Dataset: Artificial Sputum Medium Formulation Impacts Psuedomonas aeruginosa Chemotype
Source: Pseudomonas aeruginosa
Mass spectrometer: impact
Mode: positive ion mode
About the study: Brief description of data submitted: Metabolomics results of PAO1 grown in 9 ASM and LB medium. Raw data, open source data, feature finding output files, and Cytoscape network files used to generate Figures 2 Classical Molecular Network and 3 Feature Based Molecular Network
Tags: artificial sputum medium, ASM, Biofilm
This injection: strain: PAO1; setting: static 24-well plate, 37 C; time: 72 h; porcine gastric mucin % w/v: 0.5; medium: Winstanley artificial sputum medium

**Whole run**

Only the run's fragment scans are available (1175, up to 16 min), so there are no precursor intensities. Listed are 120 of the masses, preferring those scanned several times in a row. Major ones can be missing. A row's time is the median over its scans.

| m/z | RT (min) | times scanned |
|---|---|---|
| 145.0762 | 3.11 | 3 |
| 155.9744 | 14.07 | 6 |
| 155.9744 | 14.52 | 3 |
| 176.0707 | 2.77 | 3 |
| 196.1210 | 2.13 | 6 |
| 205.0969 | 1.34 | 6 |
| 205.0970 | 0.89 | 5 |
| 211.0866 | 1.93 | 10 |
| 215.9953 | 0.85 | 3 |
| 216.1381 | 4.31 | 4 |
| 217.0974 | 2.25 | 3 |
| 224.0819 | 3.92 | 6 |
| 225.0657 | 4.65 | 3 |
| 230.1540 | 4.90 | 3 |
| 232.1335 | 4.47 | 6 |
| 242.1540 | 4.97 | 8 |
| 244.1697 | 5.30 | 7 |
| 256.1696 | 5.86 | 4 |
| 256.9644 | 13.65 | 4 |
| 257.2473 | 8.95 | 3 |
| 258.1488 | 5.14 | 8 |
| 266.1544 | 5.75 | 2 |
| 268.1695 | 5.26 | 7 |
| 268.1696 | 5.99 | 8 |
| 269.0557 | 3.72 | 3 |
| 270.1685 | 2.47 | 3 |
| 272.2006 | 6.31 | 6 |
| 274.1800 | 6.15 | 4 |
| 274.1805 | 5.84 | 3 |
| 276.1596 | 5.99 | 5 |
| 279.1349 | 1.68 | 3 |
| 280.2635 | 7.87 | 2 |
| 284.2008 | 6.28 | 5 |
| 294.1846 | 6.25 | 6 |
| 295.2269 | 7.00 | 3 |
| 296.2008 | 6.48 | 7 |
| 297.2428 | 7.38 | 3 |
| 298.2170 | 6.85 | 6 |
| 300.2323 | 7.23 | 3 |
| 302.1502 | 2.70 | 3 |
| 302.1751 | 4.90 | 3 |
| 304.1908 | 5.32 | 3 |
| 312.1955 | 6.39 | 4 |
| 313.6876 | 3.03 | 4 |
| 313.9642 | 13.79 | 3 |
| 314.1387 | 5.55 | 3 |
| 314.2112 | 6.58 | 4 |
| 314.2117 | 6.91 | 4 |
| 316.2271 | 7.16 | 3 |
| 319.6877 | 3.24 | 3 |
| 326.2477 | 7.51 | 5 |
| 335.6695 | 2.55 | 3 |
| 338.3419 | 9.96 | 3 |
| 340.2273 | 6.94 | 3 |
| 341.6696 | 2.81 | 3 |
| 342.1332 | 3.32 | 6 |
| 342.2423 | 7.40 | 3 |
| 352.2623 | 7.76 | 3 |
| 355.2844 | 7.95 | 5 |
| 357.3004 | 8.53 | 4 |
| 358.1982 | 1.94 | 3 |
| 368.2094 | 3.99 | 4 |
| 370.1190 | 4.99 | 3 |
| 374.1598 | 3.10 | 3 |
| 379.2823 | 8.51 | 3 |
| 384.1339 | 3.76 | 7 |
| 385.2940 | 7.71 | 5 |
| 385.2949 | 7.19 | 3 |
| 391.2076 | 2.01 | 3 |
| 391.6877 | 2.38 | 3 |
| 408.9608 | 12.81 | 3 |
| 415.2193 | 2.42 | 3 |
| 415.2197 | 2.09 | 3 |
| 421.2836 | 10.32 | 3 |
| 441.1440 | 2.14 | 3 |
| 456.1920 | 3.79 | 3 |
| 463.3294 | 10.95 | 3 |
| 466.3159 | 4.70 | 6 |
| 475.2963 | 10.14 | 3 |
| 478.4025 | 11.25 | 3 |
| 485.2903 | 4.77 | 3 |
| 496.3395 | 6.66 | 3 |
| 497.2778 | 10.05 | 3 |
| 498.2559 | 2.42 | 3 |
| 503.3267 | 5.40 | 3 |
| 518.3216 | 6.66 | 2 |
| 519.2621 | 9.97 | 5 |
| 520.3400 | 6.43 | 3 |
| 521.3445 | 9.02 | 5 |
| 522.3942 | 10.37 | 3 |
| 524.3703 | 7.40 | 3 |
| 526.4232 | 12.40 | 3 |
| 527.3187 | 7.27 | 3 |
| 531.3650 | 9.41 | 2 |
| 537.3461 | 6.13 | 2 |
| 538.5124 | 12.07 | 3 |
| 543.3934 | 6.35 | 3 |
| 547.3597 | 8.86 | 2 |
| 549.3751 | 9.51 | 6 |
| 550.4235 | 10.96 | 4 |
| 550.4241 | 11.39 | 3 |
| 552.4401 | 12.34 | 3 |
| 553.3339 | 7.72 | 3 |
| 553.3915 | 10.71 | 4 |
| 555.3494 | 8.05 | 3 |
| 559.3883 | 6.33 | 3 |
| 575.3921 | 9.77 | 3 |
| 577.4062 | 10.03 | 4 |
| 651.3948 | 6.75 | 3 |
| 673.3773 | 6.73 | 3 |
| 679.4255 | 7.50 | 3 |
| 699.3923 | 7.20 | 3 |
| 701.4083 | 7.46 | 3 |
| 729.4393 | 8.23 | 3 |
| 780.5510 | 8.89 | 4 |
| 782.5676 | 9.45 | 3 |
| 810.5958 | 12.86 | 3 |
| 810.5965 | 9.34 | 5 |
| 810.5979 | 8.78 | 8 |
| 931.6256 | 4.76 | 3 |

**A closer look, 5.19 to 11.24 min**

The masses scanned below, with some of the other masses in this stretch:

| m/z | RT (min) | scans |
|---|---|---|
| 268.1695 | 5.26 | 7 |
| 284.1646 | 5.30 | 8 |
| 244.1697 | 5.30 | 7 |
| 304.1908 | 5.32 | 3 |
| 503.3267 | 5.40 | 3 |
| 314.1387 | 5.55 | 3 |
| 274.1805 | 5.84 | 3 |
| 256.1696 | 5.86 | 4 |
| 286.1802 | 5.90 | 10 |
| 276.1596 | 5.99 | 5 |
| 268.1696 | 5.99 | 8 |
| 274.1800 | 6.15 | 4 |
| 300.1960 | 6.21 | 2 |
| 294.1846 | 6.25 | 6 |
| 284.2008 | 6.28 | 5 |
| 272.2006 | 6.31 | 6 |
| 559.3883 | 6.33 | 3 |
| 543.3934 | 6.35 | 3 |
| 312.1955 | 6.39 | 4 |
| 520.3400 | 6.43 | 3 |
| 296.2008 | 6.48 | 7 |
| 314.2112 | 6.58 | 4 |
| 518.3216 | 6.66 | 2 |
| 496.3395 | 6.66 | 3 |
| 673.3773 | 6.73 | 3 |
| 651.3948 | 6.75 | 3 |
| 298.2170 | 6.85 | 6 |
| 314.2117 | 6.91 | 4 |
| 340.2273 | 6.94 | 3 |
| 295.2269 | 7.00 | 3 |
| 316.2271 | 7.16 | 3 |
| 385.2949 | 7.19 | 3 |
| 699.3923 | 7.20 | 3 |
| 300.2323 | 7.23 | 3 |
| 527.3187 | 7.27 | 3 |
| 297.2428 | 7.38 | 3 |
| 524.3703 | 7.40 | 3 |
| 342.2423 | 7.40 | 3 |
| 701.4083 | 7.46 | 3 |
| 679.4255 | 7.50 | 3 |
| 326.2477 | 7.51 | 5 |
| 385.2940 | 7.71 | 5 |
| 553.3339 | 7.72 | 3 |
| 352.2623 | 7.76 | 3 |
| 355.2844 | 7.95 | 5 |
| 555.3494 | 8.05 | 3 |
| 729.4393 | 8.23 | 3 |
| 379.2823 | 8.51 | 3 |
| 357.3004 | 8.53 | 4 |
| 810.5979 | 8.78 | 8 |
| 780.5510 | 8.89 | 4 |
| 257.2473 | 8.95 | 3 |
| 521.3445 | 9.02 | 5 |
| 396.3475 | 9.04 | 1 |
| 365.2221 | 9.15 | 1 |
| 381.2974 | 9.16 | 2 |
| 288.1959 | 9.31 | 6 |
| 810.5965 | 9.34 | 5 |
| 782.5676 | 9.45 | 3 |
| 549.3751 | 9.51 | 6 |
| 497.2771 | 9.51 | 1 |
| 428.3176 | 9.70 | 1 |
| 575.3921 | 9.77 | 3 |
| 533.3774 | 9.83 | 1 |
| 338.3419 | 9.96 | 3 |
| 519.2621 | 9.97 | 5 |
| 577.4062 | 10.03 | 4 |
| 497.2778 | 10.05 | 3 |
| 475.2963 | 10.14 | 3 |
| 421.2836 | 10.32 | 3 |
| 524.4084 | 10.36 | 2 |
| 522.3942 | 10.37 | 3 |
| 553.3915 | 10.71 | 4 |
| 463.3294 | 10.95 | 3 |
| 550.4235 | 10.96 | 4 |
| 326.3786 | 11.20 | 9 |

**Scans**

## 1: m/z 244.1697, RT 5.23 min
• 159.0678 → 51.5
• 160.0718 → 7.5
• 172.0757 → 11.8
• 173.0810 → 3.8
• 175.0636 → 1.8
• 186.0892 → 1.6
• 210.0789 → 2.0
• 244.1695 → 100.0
[M+H]+ of C16H21NO: HHQ, CCCCCCCc1cc(=O)c2ccccc2[nH]1. Estimated probability 0.99.
Structure candidates for C16H21NO [M+H]+, most likely first: HHQ, CCCCCCCc1cc(=O)c2ccccc2[nH]1 (0.99) | none of these (0.01)
Peaks: 159.0678 = C10H9NO+• | 172.0757 = C11H10NO+ from *CCc1cc(=O)c2ccccc2[nH]1 | 244.1695 = C16H22NO+ (precursor)

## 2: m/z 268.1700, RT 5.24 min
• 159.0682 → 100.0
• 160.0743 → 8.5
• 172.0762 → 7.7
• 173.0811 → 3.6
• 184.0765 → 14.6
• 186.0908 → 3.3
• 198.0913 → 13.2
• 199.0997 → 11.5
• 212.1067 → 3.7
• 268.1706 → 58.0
Likely formula C18H21NO ([M+H]+, ion C18H22NO+). Estimated probability 0.93.
Peaks: 159.0682 = C10H9NO+• | 172.0762 = C11H10NO+ loss of C7H12 | 184.0765 = C12H10NO+ loss of C6H12 | 198.0913 = C13H12NO+ loss of C5H10 | 199.0997 = C13H13NO+• | 268.1706 = C18H22NO+ (precursor)

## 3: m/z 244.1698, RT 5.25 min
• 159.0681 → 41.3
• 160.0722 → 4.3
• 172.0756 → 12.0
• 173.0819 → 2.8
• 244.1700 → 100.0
[M+H]+ of C16H21NO: HHQ, CCCCCCCc1cc(=O)c2ccccc2[nH]1. Estimated probability 1.00.
Structure candidates for C16H21NO [M+H]+, most likely first: HHQ, CCCCCCCc1cc(=O)c2ccccc2[nH]1 (1.00) | none of these (0.00)
Peaks: 159.0681 = C10H9NO+• | 172.0756 = C11H10NO+ from *CCc1cc(=O)c2ccccc2[nH]1 | 244.1700 = C16H22NO+ (precursor)

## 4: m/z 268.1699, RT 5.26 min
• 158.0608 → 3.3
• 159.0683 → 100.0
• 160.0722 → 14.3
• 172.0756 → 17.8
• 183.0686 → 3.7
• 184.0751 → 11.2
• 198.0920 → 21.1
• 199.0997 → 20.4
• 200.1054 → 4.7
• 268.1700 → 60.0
Likely formula C18H21NO ([M+H]+, ion C18H22NO+). Estimated probability 0.94. Likely class: Quinolines and derivatives.
Peaks: 159.0683 = C10H9NO+• | 172.0756 = C11H10NO+ loss of C7H12 | 184.0751 = C12H10NO+ loss of C6H12 | 198.0920 = C13H12NO+ loss of C5H10 | 199.0997 = C13H13NO+• | 268.1700 = C18H22NO+ (precursor)

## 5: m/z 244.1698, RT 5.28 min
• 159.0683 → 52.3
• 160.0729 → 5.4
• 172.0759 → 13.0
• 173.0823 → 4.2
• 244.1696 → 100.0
[M+H]+ of C16H21NO: HHQ, CCCCCCCc1cc(=O)c2ccccc2[nH]1. Estimated probability 1.00.
Structure candidates for C16H21NO [M+H]+, most likely first: HHQ, CCCCCCCc1cc(=O)c2ccccc2[nH]1 (1.00) | none of these (0.00)
Peaks: 159.0683 = C10H9NO+• | 172.0759 = C11H10NO+ from *CCc1cc(=O)c2ccccc2[nH]1 | 244.1696 = C16H22NO+ (precursor)

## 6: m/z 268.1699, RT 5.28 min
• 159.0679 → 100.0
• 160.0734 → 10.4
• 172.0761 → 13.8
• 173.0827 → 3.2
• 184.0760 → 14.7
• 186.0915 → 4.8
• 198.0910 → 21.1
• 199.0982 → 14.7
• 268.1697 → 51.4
Likely formula C18H21NO ([M+H]+, ion C18H22NO+). Estimated probability 0.94.
Peaks: 159.0679 = C10H9NO+• | 172.0761 = C11H10NO+ loss of C7H12 | 184.0760 = C12H10NO+ loss of C6H12 | 186.0915 = C12H12NO+ loss of C6H10 | 198.0910 = C13H12NO+ loss of C5H10 | 199.0982 = C13H13NO+• | 268.1697 = C18H22NO+ (precursor)

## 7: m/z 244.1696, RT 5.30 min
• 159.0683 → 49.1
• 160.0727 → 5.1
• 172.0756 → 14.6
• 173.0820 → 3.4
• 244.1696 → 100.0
[M+H]+ of C16H21NO: HHQ, CCCCCCCc1cc(=O)c2ccccc2[nH]1. Estimated probability 1.00. Likely class: Quinolines and derivatives.
Structure candidates for C16H21NO [M+H]+, most likely first: HHQ, CCCCCCCc1cc(=O)c2ccccc2[nH]1 (1.00) | none of these (0.00)
Peaks: 159.0683 = C10H9NO+• | 172.0756 = C11H10NO+ from *CCc1cc(=O)c2ccccc2[nH]1 | 244.1696 = C16H22NO+ (precursor)

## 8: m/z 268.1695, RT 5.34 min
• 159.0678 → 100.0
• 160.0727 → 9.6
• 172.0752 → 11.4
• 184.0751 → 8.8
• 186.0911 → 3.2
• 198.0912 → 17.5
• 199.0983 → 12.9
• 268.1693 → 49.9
Likely formula C18H21NO ([M+H]+, ion C18H22NO+). Estimated probability 0.94. Likely class: Quinolines and derivatives.
Peaks: 159.0678 = C10H9NO+• | 172.0752 = C11H10NO+ loss of C7H12 | 184.0751 = C12H10NO+ loss of C6H12 | 198.0912 = C13H12NO+ loss of C5H10 | 199.0983 = C13H13NO+• | 268.1693 = C18H22NO+ (precursor)

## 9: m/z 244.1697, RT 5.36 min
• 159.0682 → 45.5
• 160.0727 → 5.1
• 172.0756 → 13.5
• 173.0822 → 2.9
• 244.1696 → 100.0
[M+H]+ of C16H21NO: HHQ, CCCCCCCc1cc(=O)c2ccccc2[nH]1. Estimated probability 1.00. Likely class: Quinolines and derivatives.
Structure candidates for C16H21NO [M+H]+, most likely first: HHQ, CCCCCCCc1cc(=O)c2ccccc2[nH]1 (1.00) | none of these (0.00)
Peaks: 159.0682 = C10H9NO+• | 172.0756 = C11H10NO+ from *CCc1cc(=O)c2ccccc2[nH]1 | 244.1696 = C16H22NO+ (precursor)

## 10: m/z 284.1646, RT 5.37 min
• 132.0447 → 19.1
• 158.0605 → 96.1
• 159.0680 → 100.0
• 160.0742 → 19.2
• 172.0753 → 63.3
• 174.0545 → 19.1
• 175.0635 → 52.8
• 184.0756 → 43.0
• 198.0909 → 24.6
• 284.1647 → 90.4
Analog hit: a known compound | CCCCCC=CCc1c(C)c(O)c2ccccc2[n+]1[O-] | [M+H]+ | delta -2.0157 | -H2. That gives C18H21NO2 ([M+H]+). Suggests two fewer hydrogens (one more ring or double bond). The scaffold is a hypothesis.
Peaks: 132.0447 = C8H6NO+ | 158.0605 = C10H8NO+ | 159.0680 = C10H9NO+• | 172.0753 = C11H10NO+ | 174.0545 = C10H8NO2+ | 175.0635 = C10H9NO2+• | 184.0756 = C12H10NO+ | 198.0909 = C13H12NO+ loss of C5H10O | 284.1647 = C18H22NO2+ (precursor)

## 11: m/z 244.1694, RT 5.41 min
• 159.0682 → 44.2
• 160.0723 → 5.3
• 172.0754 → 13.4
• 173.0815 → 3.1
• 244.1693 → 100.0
[M+H]+ of C16H21NO: HHQ, CCCCCCCc1cc(=O)c2ccccc2[nH]1. Estimated probability 1.00. Likely class: Quinolines and derivatives.
Structure candidates for C16H21NO [M+H]+, most likely first: HHQ, CCCCCCCc1cc(=O)c2ccccc2[nH]1 (1.00) | none of these (0.00)
Peaks: 159.0682 = C10H9NO+• | 172.0754 = C11H10NO+ from *CCc1cc(=O)c2ccccc2[nH]1 | 244.1693 = C16H22NO+ (precursor)

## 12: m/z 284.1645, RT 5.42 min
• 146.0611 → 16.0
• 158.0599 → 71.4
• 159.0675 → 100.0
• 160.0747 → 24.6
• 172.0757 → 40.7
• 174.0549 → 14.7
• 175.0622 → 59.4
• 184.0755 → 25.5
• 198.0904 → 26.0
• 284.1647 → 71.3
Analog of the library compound (CCCCCC=CCc1c(C)c(O)c2ccccc2[n+]1[O-]); mass difference -2.0157, -H2. Ion C18H22NO2+, neutral C18H21NO2. Likely change: two fewer hydrogens (one more ring or double bond). Treat the relationship as a lead only.
Peaks: 158.0599 = C10H8NO+ | 159.0675 = C10H9NO+• | 160.0747 = C10H10NO+ | 172.0757 = C11H10NO+ | 174.0549 = C10H8NO2+ | 175.0622 = C10H9NO2+• | 184.0755 = C12H10NO+ | 198.0904 = C13H12NO+ loss of C5H10O | 284.1647 = C18H22NO2+ (precursor)

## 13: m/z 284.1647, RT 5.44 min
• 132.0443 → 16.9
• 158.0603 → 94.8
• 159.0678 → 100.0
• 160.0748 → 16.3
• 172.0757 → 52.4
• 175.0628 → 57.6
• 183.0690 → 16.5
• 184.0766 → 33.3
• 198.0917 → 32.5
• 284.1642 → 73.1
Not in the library, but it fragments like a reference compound (CCCCCC=CCc1c(C)c(O)c2ccccc2[n+]1[O-]) offset by -2.0157 = -H2. Likely C18H21NO2, observed as [M+H]+. Probably two fewer hydrogens (one more ring or double bond); the site is not known. The scaffold is a hypothesis.
Peaks: 132.0443 = C8H6NO+ | 158.0603 = C10H8NO+ | 159.0678 = C10H9NO+• | 160.0748 = C10H10NO+ | 172.0757 = C11H10NO+ | 175.0628 = C10H9NO2+• | 184.0766 = C12H10NO+ | 198.0917 = C13H12NO+ loss of C5H10O | 284.1642 = C18H22NO2+ (precursor)

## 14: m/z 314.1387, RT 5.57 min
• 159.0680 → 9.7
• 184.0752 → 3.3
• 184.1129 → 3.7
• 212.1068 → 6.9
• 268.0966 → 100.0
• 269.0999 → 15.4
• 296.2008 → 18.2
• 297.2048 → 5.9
Composition C18H20NO4+; not identified further. Estimated probability 1.00.
Peaks: 212.1068 = C14H14NO+ | 268.0966 = C16H14NO3+ loss of C2H6O

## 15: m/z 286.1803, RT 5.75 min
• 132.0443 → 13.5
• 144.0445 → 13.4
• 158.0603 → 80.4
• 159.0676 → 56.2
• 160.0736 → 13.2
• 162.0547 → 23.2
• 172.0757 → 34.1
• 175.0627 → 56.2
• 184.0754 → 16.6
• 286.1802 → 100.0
Composition C18H24NO2+; not identified further. Estimated probability 1.00.
Peaks: 132.0443 = C8H6NO+ | 144.0445 = C9H6NO+ | 158.0603 = C10H8NO+ | 159.0676 = C10H9NO+• | 162.0547 = C9H8NO2+ | 172.0757 = C11H10NO+ | 175.0627 = C10H9NO2+• | 184.0754 = C12H10NO+ | 286.1802 = C18H24NO2+ (precursor)

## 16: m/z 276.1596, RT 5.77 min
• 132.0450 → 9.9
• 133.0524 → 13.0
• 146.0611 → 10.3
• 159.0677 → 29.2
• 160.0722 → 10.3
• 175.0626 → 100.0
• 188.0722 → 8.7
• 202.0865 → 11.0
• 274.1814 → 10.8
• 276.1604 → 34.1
Likely formula C16H21NO3 ([M+H]+, ion C16H22NO3+). Estimated probability 0.94.
Structure candidates, most likely first: CCCCCCCc1c(O)c(O)c2ccccc2[n+]1[O-] as [M+H]+ (in silico) (0.07) | 1-hydroxy-2-(7-hydroxyheptyl)quinolin-1-ium-4-ol, OCCCCCCCc1cc(O)c2ccccc2[n+]1O as [M+H]+ (0.04) | 3-hydroxy-2-(7-hydroxyheptyl)-1H-quinolin-4-one, OCCCCCCCc1nc2ccccc2c(O)c1O as [M+H]+ (in silico) (0.03) | none of these (0.86)
Peaks: 132.0450 = C8H6NO+ | 133.0524 = C8H7NO+• | 159.0677 = C10H9NO+• | 175.0626 = C10H9NO2+• | 202.0865 = C12H12NO2+ loss of C4H10O | 276.1604 = C16H22NO3+ (precursor)

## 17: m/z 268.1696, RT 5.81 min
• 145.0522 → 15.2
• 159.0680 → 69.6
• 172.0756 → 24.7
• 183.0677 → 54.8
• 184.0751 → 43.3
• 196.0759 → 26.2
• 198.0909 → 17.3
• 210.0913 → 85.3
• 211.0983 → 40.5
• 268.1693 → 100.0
Best formula C18H21NO as [M+H]+; not identified further.
Peaks: 145.0522 = C9H7NO+• | 159.0680 = C10H9NO+• | 172.0756 = C11H10NO+ loss of C7H12 | 183.0677 = C12H9NO+• | 184.0751 = C12H10NO+ loss of C6H12 | 196.0759 = C13H10NO+ loss of C5H12 | 198.0909 = C13H12NO+ loss of C5H10 | 210.0913 = C14H12NO+ loss of C4H10 | 211.0983 = C14H13NO+• | 268.1693 = C18H22NO+ (precursor)

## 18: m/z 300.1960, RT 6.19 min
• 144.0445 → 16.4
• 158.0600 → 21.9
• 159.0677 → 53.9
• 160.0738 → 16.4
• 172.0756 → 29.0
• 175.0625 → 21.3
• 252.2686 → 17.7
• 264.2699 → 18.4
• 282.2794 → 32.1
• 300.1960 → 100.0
Likely formula C19H25NO2 ([M+H]+, ion C19H26NO2+). Estimated probability 0.90.
Structure candidates for C19H25NO2 [M+H]+, most likely first: 1-hydroxy-3-methyl-2-[(E)-non-2-enyl]quinolin-4-one, CCCCCCC=CCc1c(C)c(=O)c2ccccc2n1O (0.15) | CCCCCCCCC=Cc1cc(=O)c2ccccc2n1O (in silico) (0.07) | none of these (0.78)
Peaks: 144.0445 = C9H6NO+ | 158.0600 = C10H8NO+ | 159.0677 = C10H9NO+• | 172.0756 = C11H10NO+ | 175.0625 = C10H9NO2+• | 300.1960 = C19H26NO2+ (precursor)

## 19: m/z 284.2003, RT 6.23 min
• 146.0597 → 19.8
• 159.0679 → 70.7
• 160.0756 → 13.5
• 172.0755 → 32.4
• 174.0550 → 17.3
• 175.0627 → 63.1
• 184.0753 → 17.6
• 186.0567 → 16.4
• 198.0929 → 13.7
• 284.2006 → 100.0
Composition C19H26NO+; not identified further. Estimated probability 0.95.
Structure candidates for C19H25NO [M+H]+, most likely first: CCCCCCCCC=Cc1cc(=O)c2ccccc2[nH]1 (in silico) (0.16) | none of these (0.84)
Peaks: 146.0597 = C9H8NO+ | 159.0679 = C10H9NO+• | 160.0756 = C10H10NO+ | 172.0755 = C11H10NO+ | 184.0753 = C12H10NO+ | 284.2006 = C19H26NO+ (precursor)

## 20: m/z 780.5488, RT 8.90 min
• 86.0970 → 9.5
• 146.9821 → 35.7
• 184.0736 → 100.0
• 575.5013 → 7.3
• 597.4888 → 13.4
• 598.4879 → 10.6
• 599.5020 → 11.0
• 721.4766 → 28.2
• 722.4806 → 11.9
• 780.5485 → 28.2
Tentative composition C42H80NNaO8P+. Estimated probability 0.62. Likely class: Glycerophospholipids.
Peaks: 86.0970 = C5H12N+ | 146.9821 = C2H5NaO4P+ | 597.4888 = C39H65O4+ | 721.4766 = C39H71NaO8P+ loss of C3H9N | 780.5485 = C42H80NNaO8P+ (precursor)

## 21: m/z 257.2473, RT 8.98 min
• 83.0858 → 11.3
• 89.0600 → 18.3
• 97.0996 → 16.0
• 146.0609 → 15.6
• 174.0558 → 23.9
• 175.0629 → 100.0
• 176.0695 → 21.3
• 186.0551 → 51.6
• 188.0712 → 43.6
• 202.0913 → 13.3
Tentative composition C16H33O2+. A better scan would help confirm this. Some main peaks are unassigned, so the spectrum may be mixed.

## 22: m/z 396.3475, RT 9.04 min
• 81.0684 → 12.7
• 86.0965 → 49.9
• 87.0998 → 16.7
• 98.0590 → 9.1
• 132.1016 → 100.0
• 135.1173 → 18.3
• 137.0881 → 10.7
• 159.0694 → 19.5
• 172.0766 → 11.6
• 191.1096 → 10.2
Probably FA 18:1 amide of leucine, C24H45NO3, as [M+H]+. Estimated probability 0.76.
Peaks: 86.0965 = C5H12N+ | 98.0590 = C5H8NO+ | 132.1016 = C6H14NO2+ | 135.1173 = C10H15+

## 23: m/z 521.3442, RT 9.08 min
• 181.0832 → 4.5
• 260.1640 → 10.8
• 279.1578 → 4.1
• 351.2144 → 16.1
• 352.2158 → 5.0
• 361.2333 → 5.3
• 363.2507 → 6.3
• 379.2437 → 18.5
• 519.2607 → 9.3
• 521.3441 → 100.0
Formula: undetermined. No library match.

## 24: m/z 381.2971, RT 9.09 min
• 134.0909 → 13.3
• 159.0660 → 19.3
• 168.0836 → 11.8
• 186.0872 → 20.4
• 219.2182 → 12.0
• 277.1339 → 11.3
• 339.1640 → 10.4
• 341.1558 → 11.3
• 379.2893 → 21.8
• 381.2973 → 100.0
Tentative composition C21H42NaO4+. This ion alone may not settle the call.

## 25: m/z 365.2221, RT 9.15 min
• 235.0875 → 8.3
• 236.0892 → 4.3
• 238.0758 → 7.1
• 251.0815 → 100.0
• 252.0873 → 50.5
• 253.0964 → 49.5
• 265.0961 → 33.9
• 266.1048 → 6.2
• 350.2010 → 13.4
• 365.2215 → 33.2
Tentatively 1-(methylamino)-4-(octylamino)anthracene-9,10-dione, CCCCCCCCNc1ccc(NC)c2c1C(=O)c1ccccc1C2=O or a related isomer (C23H28N2O2, [M+H]+). A better scan would help confirm this. Estimated probability 0.52.
Structure candidates for C23H28N2O2 [M+H]+, most likely first: 1-(methylamino)-4-(octylamino)anthracene-9,10-dione, CCCCCCCCNc1ccc(NC)c2c1C(=O)c1ccccc1C2=O (0.32) | 1-(2-ethylhexylamino)-4-(methylamino)anthracene-9,10-dione, CCCCC(CC)CNc1ccc(NC)c2c1C(=O)c1ccccc1C2=O (0.18) | none of these (0.50)
Peaks: 235.0875 = C15H11N2O+ | 251.0815 = C15H11N2O2+ | 253.0964 = C15H13N2O2+ | 265.0961 = C16H13N2O2+ | 365.2215 = C23H29N2O2+ (precursor)

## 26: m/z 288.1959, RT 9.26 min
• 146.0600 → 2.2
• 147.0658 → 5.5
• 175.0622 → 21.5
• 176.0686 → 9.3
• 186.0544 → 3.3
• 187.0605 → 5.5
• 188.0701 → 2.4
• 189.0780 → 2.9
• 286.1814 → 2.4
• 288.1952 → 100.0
Composition C18H26NO2+; not identified further. Estimated probability 0.98. Likely class: Quinolines and derivatives. A better scan would help confirm this.
Peaks: 146.0600 = C9H8NO+ | 175.0622 = C10H9NO2+• | 188.0701 = C11H10NO2+ | 189.0780 = C11H11NO2+• | 288.1952 = C18H26NO2+ (precursor)

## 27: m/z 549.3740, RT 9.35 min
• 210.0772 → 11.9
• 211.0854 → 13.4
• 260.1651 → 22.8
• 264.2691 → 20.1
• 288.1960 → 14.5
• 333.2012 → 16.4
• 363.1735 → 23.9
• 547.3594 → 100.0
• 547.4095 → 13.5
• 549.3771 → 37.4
Formula: undetermined. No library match.

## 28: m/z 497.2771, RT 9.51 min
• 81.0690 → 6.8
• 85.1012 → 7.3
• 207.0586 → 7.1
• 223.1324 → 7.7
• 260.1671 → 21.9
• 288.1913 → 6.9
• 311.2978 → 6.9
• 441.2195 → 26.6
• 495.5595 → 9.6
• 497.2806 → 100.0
Tentative composition C24H41N4O5S+. A better scan would help confirm this. Estimated probability 0.60.
Structure candidates for C24H40N4O5S [M+H]+, most likely first: Cc1c(C)c(S(=O)(=O)NC(N)=NCCCC(N)C(=O)OC(C)(C)C)c(C)c2c1OC(C)(C)CC2 (0.30) | none of these (0.70)
Peaks: 81.0690 = C6H9+ | 85.1012 = C6H13+ | 207.0586 = C10H11N2OS+ | 223.1324 = C13H19O3+ | 260.1671 = C13H26NO2S+ | 288.1913 = C13H26N3O4+ | 497.2806 = C24H41N4O5S+ (precursor)

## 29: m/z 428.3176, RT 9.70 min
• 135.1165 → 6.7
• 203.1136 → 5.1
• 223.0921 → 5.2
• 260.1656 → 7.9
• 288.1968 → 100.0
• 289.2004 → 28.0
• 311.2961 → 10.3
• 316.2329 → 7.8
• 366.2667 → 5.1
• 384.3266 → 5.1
Low-mass fragments fit 135.1165 C10H15+. Candidate ion formulas, none certain: C27H42NO3+, score 0.09. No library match.

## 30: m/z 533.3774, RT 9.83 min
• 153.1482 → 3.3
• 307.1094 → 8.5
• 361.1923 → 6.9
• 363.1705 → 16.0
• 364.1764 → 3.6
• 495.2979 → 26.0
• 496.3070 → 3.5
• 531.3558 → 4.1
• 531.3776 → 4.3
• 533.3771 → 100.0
Formula: undetermined. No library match.

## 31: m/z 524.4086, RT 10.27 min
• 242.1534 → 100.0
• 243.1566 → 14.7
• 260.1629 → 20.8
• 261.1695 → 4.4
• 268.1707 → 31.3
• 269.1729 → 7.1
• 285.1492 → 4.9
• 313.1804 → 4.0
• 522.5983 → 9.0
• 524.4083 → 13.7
Likely formula C34H53NO3 ([M+H]+, ion C34H54NO3+). Estimated probability 0.92.
Peaks: 242.1534 = C16H20NO+ | 268.1707 = C18H22NO+ | 285.1492 = C18H21O3+ | 524.4083 = C34H54NO3+ (precursor)

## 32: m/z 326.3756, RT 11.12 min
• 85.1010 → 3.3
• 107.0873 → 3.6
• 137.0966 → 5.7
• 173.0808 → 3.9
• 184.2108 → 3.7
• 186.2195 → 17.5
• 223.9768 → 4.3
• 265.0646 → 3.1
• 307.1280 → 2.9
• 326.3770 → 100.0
Low-mass fragments fit 85.1010 C6H13+. Formula: undetermined. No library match.

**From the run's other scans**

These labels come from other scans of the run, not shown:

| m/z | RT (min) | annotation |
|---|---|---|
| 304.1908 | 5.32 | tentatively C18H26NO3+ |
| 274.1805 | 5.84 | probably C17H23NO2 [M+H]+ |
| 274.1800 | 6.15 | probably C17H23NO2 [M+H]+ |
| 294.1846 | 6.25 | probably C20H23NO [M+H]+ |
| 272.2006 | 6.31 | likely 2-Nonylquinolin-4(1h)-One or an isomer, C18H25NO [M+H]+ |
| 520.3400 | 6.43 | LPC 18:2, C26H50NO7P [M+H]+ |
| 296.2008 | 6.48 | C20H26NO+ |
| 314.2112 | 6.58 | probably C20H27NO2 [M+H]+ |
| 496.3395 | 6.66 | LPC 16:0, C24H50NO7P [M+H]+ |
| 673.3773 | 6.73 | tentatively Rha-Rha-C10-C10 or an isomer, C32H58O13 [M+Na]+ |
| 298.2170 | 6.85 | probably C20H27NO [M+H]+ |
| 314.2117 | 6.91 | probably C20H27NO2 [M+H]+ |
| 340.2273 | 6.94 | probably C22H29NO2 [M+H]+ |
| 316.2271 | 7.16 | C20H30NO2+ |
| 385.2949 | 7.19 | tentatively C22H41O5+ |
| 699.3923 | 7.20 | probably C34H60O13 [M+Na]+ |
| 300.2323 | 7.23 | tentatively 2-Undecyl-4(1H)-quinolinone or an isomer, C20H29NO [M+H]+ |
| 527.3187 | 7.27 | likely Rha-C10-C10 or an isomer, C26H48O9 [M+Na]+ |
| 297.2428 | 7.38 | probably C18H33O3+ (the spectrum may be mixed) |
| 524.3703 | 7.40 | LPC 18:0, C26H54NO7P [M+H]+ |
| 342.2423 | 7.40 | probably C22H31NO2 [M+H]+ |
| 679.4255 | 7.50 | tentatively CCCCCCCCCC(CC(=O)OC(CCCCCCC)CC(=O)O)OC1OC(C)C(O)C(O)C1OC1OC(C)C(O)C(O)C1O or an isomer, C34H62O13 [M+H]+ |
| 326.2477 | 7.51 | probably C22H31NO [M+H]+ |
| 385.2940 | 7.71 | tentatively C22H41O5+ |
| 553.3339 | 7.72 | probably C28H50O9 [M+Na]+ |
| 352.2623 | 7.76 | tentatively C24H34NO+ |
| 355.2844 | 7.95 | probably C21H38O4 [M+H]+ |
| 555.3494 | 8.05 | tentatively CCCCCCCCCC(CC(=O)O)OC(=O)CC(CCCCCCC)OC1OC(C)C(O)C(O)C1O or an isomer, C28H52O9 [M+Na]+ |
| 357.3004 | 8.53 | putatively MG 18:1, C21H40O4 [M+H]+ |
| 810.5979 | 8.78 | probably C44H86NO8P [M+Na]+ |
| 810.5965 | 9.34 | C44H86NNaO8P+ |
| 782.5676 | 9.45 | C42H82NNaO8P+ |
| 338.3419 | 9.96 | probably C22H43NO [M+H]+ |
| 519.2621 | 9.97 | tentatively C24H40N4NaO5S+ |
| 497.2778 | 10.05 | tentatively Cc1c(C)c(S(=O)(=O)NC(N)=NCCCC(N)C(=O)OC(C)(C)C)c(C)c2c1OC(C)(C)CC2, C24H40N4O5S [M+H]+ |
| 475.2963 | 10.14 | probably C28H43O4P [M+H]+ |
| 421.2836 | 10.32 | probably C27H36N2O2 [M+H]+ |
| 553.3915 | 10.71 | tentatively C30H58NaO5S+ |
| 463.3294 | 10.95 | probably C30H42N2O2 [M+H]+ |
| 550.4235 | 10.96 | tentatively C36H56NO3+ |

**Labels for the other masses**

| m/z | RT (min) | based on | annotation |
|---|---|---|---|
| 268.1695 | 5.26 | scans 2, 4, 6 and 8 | probably C18H21NO [M+H]+ |
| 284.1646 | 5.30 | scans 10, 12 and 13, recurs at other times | probably C18H21NO2 [M+H]+ (perhaps background, or a peak's tail) |
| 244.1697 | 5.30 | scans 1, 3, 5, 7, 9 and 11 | HHQ, C16H21NO [M+H]+ |
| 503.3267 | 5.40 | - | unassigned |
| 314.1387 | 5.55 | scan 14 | C18H20NO4+ |
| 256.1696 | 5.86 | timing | probably [M+H-H2O]+ of the molecule that gives 274.1805 (C17H23NO2) |
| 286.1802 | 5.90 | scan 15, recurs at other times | C18H24NO2+ (perhaps background, or a peak's tail) |
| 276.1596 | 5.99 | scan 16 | probably C16H21NO3 [M+H]+ |
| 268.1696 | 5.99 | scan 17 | probably C18H21NO [M+H]+ |
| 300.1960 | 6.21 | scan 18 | probably C19H25NO2 [M+H]+ |
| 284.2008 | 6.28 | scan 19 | C19H26NO+ |
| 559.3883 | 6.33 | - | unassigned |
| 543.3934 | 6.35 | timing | probably [2M+H]+ of the molecule that gives 272.2006 (likely 2-Nonylquinolin-4(1h)-One or an isomer) |
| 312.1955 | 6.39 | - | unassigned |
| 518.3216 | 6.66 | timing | probably [M+Na]+ of the molecule that gives 496.3395 (LPC 16:0) |
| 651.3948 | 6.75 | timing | probably [M+H]+ of the molecule that gives 673.3773 (tentatively Rha-Rha-C10-C10 or an isomer) |
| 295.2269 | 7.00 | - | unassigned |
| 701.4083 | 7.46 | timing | probably [M+Na]+ of the molecule that gives 679.4255 (C34H62O13) |
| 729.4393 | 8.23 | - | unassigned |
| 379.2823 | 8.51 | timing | probably [M+Na]+ of the molecule that gives 357.3004 (putatively MG 18:1) |
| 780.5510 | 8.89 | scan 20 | tentatively C42H80NNaO8P+ |
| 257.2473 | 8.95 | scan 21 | tentatively C16H33O2+ (the spectrum may be mixed) |
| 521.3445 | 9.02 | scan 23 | unassigned |
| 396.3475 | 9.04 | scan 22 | likely FA 18:1 amide of leucine, C24H45NO3 [M+H]+ |
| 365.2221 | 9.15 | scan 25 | tentatively 1-(methylamino)-4-(octylamino)anthracene-9,10-dione or an isomer, C23H28N2O2 [M+H]+, usually a lab contaminant |
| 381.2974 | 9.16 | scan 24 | tentatively C21H42NaO4+ |
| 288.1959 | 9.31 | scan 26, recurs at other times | probably C18H26NO2+ (perhaps background, or a peak's tail) |
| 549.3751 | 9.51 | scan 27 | unassigned |
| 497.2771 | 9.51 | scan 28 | tentatively C24H41N4O5S+ |
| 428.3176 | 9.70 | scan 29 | unassigned |
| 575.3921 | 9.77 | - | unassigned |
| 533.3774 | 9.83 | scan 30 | unassigned |
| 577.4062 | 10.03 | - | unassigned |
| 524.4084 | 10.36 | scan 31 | probably C34H53NO3 [M+H]+ |
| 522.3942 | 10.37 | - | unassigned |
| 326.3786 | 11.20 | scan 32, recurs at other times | unassigned (perhaps background, or a peak's tail) |

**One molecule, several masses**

- At 5.84 min, 2 masses probably come from one molecule, C17H23NO2: 274.1805 [M+H]+ and 256.1696 [M+H-H2O]+.
- At 6.31 min, 2 masses probably come from one molecule, likely 2-Nonylquinolin-4(1h)-One or an isomer (C18H25NO): 272.2006 [M+H]+ and 543.3934 [2M+H]+.
- At 6.66 min, 2 masses probably come from one molecule, LPC 16:0 (C24H50NO7P): 496.3395 [M+H]+ and 518.3216 [M+Na]+.
- At 6.73 min, 2 masses probably come from one molecule, tentatively Rha-Rha-C10-C10 or an isomer (C32H58O13): 673.3773 [M+Na]+ and 651.3948 [M+H]+.
- At 7.50 min, 2 masses probably come from one molecule, tentatively CCCCCCCCCC(CC(=O)OC(CCCCCCC)CC(=O)O)OC1OC(C)C(O)C(O)C1OC1OC(C)C(O)C(O)C1O or an isomer (C34H62O13): 679.4255 [M+H]+ and 701.4083 [M+Na]+.
- At 8.53 min, 2 masses probably come from one molecule, putatively MG 18:1 (C21H40O4): 357.3004 [M+H]+ and 379.2823 [M+Na]+.